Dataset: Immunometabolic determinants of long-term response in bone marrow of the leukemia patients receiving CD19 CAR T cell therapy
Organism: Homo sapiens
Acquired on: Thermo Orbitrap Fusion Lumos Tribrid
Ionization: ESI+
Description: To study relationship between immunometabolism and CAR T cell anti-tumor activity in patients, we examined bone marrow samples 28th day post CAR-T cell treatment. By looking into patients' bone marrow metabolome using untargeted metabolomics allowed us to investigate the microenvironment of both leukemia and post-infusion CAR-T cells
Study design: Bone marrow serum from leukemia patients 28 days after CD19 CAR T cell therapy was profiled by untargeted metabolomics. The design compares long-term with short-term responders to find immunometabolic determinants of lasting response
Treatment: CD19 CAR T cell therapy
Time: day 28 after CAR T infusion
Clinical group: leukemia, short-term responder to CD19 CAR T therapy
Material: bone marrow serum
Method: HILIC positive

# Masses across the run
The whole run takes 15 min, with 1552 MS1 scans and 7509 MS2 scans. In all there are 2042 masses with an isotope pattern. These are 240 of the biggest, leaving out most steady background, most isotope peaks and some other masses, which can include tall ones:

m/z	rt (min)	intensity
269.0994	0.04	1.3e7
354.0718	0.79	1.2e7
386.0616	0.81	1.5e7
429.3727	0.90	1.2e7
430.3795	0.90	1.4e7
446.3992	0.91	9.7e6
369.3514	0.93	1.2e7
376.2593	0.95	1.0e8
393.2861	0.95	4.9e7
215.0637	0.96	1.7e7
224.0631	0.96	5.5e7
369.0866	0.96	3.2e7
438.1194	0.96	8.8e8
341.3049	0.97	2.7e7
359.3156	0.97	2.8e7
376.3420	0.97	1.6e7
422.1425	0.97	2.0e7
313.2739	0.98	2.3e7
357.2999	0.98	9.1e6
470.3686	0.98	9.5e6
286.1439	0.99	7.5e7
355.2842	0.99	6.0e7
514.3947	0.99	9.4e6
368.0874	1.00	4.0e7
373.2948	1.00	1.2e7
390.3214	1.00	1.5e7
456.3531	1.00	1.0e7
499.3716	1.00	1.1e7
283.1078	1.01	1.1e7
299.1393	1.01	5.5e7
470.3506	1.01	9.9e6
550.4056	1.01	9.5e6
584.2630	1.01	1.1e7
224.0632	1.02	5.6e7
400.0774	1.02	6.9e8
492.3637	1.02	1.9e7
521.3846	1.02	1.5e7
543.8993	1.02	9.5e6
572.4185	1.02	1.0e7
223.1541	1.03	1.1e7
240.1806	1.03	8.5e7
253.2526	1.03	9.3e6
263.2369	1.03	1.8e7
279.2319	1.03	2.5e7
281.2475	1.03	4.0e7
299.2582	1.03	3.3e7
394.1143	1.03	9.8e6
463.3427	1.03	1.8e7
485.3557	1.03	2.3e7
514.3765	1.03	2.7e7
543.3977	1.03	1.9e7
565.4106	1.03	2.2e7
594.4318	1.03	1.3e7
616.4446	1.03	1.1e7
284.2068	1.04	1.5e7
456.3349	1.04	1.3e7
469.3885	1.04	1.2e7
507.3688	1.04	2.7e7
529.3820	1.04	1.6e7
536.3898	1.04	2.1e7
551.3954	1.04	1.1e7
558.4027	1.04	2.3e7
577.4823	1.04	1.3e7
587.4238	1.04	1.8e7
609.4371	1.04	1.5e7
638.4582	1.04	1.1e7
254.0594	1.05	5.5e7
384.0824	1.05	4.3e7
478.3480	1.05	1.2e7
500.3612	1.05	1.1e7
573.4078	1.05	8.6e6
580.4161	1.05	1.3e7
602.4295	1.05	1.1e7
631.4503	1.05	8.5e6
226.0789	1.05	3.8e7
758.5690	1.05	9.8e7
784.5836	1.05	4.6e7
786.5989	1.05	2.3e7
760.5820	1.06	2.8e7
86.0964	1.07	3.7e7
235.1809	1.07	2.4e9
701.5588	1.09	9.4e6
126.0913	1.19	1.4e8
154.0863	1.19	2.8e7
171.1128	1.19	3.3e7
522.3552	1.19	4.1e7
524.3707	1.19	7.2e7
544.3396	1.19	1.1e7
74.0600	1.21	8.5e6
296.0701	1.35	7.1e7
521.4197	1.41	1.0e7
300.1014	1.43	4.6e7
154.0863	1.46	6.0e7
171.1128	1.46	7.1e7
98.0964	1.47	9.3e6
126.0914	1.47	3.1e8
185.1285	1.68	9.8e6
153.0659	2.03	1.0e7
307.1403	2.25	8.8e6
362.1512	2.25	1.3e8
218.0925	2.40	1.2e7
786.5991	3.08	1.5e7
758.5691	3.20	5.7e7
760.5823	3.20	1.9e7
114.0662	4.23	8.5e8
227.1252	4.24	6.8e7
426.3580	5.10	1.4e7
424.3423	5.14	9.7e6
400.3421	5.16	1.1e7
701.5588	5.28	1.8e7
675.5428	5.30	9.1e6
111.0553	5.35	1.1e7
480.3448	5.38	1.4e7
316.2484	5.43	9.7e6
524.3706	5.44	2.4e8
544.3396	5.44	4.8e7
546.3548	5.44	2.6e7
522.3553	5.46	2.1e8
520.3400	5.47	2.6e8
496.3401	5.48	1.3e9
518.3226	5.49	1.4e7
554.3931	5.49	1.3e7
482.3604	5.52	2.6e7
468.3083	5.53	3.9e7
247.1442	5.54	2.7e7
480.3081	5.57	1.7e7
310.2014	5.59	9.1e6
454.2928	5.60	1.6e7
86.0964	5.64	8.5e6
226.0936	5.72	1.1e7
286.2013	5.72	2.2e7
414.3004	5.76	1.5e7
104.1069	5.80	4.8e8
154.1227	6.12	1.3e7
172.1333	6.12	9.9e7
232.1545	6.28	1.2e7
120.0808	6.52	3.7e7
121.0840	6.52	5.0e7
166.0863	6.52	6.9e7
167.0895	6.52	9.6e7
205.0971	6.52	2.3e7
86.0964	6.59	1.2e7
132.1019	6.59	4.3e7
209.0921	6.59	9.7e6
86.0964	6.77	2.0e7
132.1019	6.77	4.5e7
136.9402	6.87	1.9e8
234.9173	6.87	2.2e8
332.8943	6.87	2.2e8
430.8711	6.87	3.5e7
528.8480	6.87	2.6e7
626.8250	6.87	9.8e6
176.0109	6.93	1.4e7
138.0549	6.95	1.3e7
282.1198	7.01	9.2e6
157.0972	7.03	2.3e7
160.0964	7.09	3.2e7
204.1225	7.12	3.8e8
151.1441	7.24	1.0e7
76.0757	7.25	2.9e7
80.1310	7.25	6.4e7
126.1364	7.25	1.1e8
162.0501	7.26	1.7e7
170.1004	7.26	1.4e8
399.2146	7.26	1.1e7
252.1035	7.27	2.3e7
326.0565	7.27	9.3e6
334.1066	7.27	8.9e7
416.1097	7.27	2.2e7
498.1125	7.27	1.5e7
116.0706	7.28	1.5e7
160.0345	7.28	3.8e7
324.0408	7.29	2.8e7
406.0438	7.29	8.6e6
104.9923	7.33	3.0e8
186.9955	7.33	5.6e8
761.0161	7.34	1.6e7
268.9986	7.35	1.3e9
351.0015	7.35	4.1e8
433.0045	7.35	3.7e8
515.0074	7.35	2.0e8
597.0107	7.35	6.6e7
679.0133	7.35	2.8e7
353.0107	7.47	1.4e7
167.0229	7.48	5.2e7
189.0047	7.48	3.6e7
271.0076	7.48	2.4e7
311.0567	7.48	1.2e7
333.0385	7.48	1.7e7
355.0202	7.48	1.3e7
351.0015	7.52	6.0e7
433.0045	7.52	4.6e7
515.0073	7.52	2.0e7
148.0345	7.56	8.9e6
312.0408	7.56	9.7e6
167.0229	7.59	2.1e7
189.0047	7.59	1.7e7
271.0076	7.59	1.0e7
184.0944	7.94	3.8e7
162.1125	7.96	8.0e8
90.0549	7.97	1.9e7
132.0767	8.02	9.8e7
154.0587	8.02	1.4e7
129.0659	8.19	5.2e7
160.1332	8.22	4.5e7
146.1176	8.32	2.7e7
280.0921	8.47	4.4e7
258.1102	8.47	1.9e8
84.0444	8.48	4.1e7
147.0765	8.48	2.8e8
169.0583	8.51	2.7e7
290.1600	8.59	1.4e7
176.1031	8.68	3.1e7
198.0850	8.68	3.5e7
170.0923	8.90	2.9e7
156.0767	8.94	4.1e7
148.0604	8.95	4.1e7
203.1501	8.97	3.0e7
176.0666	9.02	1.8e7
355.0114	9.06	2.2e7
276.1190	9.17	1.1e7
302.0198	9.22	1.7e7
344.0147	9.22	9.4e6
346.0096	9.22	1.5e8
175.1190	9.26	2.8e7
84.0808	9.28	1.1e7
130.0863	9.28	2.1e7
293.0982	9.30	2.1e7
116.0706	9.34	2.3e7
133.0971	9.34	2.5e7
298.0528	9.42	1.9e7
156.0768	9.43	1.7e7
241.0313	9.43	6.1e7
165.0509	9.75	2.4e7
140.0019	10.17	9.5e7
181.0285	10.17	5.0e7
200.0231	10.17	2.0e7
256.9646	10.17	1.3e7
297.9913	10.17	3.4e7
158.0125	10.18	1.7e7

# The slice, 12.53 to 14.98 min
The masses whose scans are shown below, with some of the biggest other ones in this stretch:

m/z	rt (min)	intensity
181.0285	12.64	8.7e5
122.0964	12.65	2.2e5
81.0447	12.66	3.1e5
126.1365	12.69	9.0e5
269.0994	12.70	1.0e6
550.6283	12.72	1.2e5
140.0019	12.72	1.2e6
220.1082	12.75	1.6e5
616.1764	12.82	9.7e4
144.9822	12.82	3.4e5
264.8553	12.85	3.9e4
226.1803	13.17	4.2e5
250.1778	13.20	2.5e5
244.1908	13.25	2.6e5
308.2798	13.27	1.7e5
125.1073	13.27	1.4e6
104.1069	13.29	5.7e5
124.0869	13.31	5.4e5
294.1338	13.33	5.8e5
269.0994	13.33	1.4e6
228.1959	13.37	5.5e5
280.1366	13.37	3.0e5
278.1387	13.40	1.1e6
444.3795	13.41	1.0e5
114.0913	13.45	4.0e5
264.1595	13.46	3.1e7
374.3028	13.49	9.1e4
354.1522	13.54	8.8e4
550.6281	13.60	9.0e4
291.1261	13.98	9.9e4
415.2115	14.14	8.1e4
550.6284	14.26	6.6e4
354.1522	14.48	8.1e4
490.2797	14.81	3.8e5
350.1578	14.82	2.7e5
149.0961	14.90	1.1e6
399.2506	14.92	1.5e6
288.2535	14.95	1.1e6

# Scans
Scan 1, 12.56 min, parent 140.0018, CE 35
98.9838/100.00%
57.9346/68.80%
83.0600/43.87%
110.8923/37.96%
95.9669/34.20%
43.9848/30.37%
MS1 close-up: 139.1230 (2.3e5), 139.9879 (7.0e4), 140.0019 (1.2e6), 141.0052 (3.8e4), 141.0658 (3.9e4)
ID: Likely inorganic or metal-containing ion.

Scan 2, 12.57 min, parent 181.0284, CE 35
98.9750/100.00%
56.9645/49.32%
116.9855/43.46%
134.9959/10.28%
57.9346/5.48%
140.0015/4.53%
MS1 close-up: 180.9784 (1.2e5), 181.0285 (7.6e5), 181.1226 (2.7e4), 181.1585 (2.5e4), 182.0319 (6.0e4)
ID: Likely inorganic or metal-containing ion.

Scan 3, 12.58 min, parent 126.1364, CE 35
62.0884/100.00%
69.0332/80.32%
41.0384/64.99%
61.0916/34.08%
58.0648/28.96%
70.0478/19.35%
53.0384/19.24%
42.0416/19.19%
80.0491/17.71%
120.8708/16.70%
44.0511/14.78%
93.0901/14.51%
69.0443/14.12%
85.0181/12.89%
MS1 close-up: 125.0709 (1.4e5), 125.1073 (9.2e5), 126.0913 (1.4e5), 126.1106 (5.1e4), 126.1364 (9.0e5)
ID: Formula: undetermined. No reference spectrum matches.

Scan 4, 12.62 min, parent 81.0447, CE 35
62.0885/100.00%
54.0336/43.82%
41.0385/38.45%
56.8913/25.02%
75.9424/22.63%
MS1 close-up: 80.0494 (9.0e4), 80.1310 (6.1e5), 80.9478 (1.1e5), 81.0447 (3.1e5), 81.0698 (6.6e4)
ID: Losses from the precursor: HCN to 54.0336. C4H5N2+; most likely C4H4N2 as [M+H]+. No structure assigned. Much of the strong signal is not assigned to this ion.

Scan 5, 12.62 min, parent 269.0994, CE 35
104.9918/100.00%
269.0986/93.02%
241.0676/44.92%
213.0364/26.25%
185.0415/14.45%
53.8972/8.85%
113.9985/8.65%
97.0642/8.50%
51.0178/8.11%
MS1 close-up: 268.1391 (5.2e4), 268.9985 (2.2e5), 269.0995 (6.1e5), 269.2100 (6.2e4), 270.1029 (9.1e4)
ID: Losses from the precursor: C2H4 to 241.0676, C4H8 to 213.0364. Ion formula probably C17H17OS+. The call may need more than this one scan.

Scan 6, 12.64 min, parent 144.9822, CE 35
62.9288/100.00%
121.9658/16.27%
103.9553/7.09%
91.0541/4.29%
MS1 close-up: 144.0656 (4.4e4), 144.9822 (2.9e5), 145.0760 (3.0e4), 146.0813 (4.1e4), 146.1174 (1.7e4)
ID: Likely inorganic or metal-containing ion.

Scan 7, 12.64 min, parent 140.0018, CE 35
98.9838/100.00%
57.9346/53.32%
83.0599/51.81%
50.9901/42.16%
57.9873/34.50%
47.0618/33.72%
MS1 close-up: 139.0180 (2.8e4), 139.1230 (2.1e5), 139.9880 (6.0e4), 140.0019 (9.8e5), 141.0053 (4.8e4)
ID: Likely inorganic or metal-containing ion. A better scan would help confirm this.

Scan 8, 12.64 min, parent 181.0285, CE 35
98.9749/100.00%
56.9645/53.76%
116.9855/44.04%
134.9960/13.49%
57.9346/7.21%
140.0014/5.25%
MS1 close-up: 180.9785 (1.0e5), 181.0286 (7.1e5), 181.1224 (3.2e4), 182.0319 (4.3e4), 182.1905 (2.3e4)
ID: Likely inorganic or metal-containing ion.

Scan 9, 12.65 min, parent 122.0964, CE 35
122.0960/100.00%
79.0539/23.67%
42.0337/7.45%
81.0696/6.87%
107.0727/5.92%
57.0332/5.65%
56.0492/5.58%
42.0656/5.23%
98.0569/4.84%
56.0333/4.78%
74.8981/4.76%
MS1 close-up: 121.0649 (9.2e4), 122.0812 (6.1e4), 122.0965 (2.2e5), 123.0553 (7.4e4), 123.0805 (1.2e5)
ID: C8H12N+; most likely C8H11N as [M+H]+. No structure assigned.
Candidates for C8H11N [M+H]+, with the chance of each:
- 41% 2,4,6-Trimethylpyridine, Cc1cc(C)nc(C)c1
- 7% 2,6-Xylidine, Cc1cccc(C)c1N
- 3% C=C1CCN2C=CCC12 (in silico)
- 49% none of these

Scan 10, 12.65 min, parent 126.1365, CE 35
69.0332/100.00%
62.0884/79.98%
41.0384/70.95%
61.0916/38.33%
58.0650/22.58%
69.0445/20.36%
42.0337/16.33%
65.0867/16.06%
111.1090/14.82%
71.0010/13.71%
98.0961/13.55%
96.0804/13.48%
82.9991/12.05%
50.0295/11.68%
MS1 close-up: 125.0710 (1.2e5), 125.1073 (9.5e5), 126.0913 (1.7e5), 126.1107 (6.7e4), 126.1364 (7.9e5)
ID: Formula: undetermined. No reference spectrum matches.

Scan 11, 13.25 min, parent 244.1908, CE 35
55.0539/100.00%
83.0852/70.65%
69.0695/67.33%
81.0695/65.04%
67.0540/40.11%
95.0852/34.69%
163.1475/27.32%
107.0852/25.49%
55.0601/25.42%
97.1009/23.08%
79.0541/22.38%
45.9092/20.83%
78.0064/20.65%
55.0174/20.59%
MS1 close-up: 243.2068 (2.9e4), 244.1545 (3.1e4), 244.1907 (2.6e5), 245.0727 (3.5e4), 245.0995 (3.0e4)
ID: Ion formula C13H26NO3+; adduct and structure open.

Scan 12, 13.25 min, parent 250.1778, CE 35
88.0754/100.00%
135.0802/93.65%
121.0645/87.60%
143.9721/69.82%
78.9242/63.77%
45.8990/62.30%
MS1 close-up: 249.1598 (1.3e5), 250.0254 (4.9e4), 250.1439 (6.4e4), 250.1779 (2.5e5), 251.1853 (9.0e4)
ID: Ion formula C13H25NNaO2+; adduct and structure open. This ion alone may not settle the call.

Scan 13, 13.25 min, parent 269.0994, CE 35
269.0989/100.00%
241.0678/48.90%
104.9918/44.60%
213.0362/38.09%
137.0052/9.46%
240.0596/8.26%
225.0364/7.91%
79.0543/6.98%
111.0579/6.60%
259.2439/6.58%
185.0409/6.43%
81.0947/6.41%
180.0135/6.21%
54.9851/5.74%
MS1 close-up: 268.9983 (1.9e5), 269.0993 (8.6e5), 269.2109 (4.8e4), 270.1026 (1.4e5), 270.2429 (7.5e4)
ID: 2,4-Diethyl-thioxanthen-9-one, CCc1cc(CC)c2sc3ccccc3c(=O)c2c1 or a close isomer (C17H16OS, [M+H]+). Likely class: Benzothiophenes.
Candidates for C17H16OS [M+H]+, with the chance of each:
- 37% 2,4-Diethyl-thioxanthen-9-one, CCc1cc(CC)c2sc3ccccc3c(=O)c2c1
- 63% none of these

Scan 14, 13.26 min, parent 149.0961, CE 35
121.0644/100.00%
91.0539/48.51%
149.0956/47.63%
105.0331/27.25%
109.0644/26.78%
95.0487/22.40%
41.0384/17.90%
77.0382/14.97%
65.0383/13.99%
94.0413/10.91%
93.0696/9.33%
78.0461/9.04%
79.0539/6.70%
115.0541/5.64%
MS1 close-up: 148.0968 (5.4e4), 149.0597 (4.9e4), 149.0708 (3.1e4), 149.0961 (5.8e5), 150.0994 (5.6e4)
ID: Ion formula C10H13O+; adduct and structure open.

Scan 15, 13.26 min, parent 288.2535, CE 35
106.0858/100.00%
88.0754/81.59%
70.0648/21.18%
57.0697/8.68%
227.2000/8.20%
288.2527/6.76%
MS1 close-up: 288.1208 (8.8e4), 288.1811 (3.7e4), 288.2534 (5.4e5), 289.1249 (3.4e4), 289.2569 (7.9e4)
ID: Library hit: Lauryl diethanolamide; C16H33NO3; [M+H]+; CCCCCCCCCCCC(=O)N(CCO)CCO. Chain isomers are possible. Compound class: Lipids and lipid-like molecules > Fatty Acyls.

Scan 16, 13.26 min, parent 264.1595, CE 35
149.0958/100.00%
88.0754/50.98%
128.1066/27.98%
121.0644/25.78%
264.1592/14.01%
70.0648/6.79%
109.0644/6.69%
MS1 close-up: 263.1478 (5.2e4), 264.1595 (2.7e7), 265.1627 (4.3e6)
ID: Ion formula C15H22NO3+; adduct and structure open. Likely class: Organooxygen compounds.

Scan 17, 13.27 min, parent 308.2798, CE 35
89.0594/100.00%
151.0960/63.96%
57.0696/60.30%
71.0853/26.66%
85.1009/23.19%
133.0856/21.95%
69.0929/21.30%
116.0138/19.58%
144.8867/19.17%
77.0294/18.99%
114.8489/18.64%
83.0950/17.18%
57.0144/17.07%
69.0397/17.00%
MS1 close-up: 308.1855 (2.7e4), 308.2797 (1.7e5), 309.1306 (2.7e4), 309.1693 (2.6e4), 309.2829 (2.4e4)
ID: C16H38NO4+; most likely C16H34O4 as [M+NH4]+. No structure assigned. Likely class: Organooxygen compounds.
Candidates for C16H34O4 [M+NH4]+, with the chance of each:
- 48% 2-[2-(2-decoxyethoxy)ethoxy]ethanol, CCCCCCCCCCOCCOCCOCCO
- 52% none of these

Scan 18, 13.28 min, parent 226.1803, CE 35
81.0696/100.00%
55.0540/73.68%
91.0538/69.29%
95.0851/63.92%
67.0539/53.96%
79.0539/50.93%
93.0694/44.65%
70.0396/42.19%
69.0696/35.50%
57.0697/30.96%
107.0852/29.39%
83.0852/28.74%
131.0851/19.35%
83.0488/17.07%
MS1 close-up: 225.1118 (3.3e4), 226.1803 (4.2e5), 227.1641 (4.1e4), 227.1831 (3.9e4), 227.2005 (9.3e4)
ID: Ion formula C13H24NO2+; adduct and structure open.

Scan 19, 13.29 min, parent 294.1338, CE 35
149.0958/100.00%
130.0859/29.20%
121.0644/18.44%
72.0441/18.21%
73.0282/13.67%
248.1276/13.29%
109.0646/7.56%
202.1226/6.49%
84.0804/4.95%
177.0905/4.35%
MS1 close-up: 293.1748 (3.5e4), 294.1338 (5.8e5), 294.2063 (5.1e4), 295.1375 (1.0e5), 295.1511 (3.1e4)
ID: C15H20NO5+; most likely C15H19NO5 as [M+H]+. No structure assigned.

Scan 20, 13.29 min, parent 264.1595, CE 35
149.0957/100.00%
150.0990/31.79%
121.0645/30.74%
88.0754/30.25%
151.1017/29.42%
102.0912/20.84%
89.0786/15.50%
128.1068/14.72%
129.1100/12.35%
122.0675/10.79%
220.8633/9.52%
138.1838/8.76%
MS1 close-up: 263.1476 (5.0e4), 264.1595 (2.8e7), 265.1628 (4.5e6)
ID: C15H22NO3+; most likely C15H21NO3 as [M+H]+. No structure assigned.
Candidates for C15H21NO3 [M+H]+, with the chance of each:
- 6% 2-(4-methoxyphenyl)-2-methyl-1-morpholin-4-ylpropan-1-one, COc1ccc(C(C)(C)C(=O)N2CCOCC2)cc1
- 4% 1-(4-methoxyphenyl)-2-methyl-2-morpholin-4-ylpropan-1-one, COc1ccc(C(=O)C(C)(C)N2CCOCC2)cc1
- 3% 2-(2-methoxyphenyl)-2-methyl-1-morpholin-4-ylpropan-1-one, COc1ccccc1C(C)(C)C(=O)N1CCOCC1
- 87% none of these

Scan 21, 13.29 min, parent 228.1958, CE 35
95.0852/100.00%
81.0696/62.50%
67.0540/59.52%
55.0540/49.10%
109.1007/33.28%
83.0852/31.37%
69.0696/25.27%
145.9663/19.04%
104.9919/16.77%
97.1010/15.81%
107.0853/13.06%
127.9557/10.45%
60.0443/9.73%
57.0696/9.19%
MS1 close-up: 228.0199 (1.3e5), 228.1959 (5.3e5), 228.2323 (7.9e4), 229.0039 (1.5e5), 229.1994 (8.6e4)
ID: Ion formula C13H26NO2+; adduct and structure open.

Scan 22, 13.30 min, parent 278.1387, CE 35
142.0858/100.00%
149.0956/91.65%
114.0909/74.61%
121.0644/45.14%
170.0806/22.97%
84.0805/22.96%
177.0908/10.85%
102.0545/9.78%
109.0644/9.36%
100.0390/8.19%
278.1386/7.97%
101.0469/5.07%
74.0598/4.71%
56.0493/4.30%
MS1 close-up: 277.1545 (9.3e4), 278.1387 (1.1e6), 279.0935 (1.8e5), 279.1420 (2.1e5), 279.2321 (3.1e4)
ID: C15H20NO4+; most likely C15H19NO4 as [M+H]+. No structure assigned. Likely class: Carboxylic acids and derivatives.

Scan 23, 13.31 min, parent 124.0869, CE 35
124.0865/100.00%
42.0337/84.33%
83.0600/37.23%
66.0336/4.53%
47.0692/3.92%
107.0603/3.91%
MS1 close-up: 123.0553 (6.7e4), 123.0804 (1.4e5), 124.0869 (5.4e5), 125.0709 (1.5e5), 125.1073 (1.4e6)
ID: Ion formula C6H10N3+; adduct and structure open.

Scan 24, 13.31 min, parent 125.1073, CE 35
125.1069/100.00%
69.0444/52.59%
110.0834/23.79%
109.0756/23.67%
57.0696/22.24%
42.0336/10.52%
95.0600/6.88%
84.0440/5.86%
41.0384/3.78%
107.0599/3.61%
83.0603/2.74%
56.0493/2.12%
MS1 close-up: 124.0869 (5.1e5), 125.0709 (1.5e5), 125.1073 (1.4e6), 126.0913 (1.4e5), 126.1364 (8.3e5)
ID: Ion formula C7H13N2+; adduct and structure open. Likely class: Azoles.

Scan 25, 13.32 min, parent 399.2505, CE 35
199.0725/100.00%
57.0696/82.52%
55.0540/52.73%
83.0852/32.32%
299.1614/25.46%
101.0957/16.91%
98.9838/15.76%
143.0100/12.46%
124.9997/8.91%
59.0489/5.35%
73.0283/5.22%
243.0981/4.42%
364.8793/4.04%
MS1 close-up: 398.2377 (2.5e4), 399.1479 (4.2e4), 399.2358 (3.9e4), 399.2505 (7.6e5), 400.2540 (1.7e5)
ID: Tri(butoxyethyl)phosphate, CCCCOCCOP(=O)(OCCOCCCC)OCCOCCCC or a close isomer (C18H39O7P, [M+H]+). Likely class: Organic phosphoric acids and derivatives.
Candidates for C18H39O7P [M+H]+, with the chance of each:
- 48% Tri(butoxyethyl)phosphate, CCCCOCCOP(=O)(OCCOCCCC)OCCOCCCC
- 52% none of these

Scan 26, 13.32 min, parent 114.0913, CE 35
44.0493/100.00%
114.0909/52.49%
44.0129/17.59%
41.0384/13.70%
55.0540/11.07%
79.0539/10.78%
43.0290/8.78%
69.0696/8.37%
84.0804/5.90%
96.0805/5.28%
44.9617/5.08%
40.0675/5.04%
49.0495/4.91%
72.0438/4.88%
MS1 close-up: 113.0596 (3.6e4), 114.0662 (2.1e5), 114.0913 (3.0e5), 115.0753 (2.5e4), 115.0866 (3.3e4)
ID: Ion formula C6H12NO+; adduct and structure open. Likely class: Lactams.

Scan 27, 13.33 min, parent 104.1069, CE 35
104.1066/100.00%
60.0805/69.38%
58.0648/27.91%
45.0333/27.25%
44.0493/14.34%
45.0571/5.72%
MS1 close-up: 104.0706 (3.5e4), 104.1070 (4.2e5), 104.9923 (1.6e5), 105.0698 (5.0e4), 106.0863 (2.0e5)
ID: Level 2: Choline | C5H14NO | [M]+ | C[N+](C)(C)CCO. Compound class: Organonitrogen compounds.

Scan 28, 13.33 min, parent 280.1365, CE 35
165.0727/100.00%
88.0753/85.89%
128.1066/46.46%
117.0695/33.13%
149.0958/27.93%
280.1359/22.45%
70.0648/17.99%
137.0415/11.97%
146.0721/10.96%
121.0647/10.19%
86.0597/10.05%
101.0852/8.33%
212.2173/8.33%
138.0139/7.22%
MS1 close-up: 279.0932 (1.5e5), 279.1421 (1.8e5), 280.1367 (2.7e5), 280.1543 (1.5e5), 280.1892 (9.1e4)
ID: Neutral formula C15H21NO2S ([M+H]+); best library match 2-Methyl-4'-(methylthio)-2-morpholinopropiophenone, SMILES CSc1ccc(C(=O)C(C)(C)N2CCOCC2)cc1.

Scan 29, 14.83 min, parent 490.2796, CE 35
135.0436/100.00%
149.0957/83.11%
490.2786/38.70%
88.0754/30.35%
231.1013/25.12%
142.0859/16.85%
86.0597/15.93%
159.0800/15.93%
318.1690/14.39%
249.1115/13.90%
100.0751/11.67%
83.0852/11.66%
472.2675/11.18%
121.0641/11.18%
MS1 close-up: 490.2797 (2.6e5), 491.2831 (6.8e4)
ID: Ion formula C27H40NO7+; adduct and structure open.

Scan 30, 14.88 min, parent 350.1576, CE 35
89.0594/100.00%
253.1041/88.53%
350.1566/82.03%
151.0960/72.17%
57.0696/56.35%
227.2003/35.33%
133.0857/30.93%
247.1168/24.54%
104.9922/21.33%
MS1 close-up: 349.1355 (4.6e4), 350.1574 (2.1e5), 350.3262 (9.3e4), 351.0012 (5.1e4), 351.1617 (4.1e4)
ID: Low-mass fragments fit 151.0960 C6H15O4+, 133.0857 C6H13O3+, 89.0594 C4H9O2+, 57.0696 C4H9+. Formula candidates: C16H25NNaO6+, score 0.19. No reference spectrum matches.

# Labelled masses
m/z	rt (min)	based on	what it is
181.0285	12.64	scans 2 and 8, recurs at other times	probably an inorganic or metal-containing ion (perhaps background, or a peak's tail)
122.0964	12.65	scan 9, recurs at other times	probably C8H11N [M+H]+ (perhaps background, or a peak's tail)
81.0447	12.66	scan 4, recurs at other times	probably C4H4N2 [M+H]+ (the spectrum may be mixed) (perhaps background, or a peak's tail)
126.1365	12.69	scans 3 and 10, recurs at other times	no label (perhaps background, or a peak's tail)
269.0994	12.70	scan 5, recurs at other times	tentatively C17H17OS+ (perhaps background, or a peak's tail)
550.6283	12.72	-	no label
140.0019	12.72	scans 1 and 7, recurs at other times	probably an inorganic or metal-containing ion (perhaps background, or a peak's tail)
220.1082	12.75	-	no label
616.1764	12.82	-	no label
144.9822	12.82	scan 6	probably an inorganic or metal-containing ion
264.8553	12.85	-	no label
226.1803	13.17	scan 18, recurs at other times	C13H24NO2+ (perhaps background, or a peak's tail)
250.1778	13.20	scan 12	probably C13H25NNaO2+
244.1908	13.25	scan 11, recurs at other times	C13H26NO3+ (perhaps background, or a peak's tail)
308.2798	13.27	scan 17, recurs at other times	probably C16H34O4 [M+NH4]+ (perhaps background, or a peak's tail)
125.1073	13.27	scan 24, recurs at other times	C7H13N2+ (perhaps background, or a peak's tail)
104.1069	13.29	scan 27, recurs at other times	putatively Choline, C5H14NO [M]+ (perhaps background, or a peak's tail)
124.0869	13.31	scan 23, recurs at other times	C6H10N3+ (perhaps background, or a peak's tail)
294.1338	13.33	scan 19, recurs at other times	probably C15H19NO5 [M+H]+ (perhaps background, or a peak's tail)
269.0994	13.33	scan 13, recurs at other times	2,4-Diethyl-thioxanthen-9-one or an isomer, C17H16OS [M+H]+, usually a lab contaminant (perhaps background, or a peak's tail)
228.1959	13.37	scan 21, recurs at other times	C13H26NO2+ (perhaps background, or a peak's tail)
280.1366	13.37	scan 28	putatively 2-Methyl-4'-(methylthio)-2-morpholinopropiophenone, C15H21NO2S [M+H]+, usually a lab contaminant
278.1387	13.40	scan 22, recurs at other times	probably C15H19NO4 [M+H]+ (perhaps background, or a peak's tail)
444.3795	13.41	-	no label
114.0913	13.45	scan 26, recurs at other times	C6H12NO+ (perhaps background, or a peak's tail)
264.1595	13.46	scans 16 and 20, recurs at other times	probably C15H21NO3 [M+H]+ (perhaps background, or a peak's tail)
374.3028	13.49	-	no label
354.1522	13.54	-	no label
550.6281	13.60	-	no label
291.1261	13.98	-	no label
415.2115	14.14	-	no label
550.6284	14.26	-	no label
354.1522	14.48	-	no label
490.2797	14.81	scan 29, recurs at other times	C27H40NO7+ (perhaps background, or a peak's tail)
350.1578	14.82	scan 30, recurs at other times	no label (perhaps background, or a peak's tail)
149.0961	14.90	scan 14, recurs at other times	C10H13O+ (perhaps background, or a peak's tail)
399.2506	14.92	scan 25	Tri(butoxyethyl)phosphate or an isomer, C18H39O7P [M+H]+, usually a lab contaminant
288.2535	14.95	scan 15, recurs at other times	putatively Lauryl diethanolamide or an isomer, C16H33NO3 [M+H]+, usually a lab contaminant (perhaps background, or a peak's tail)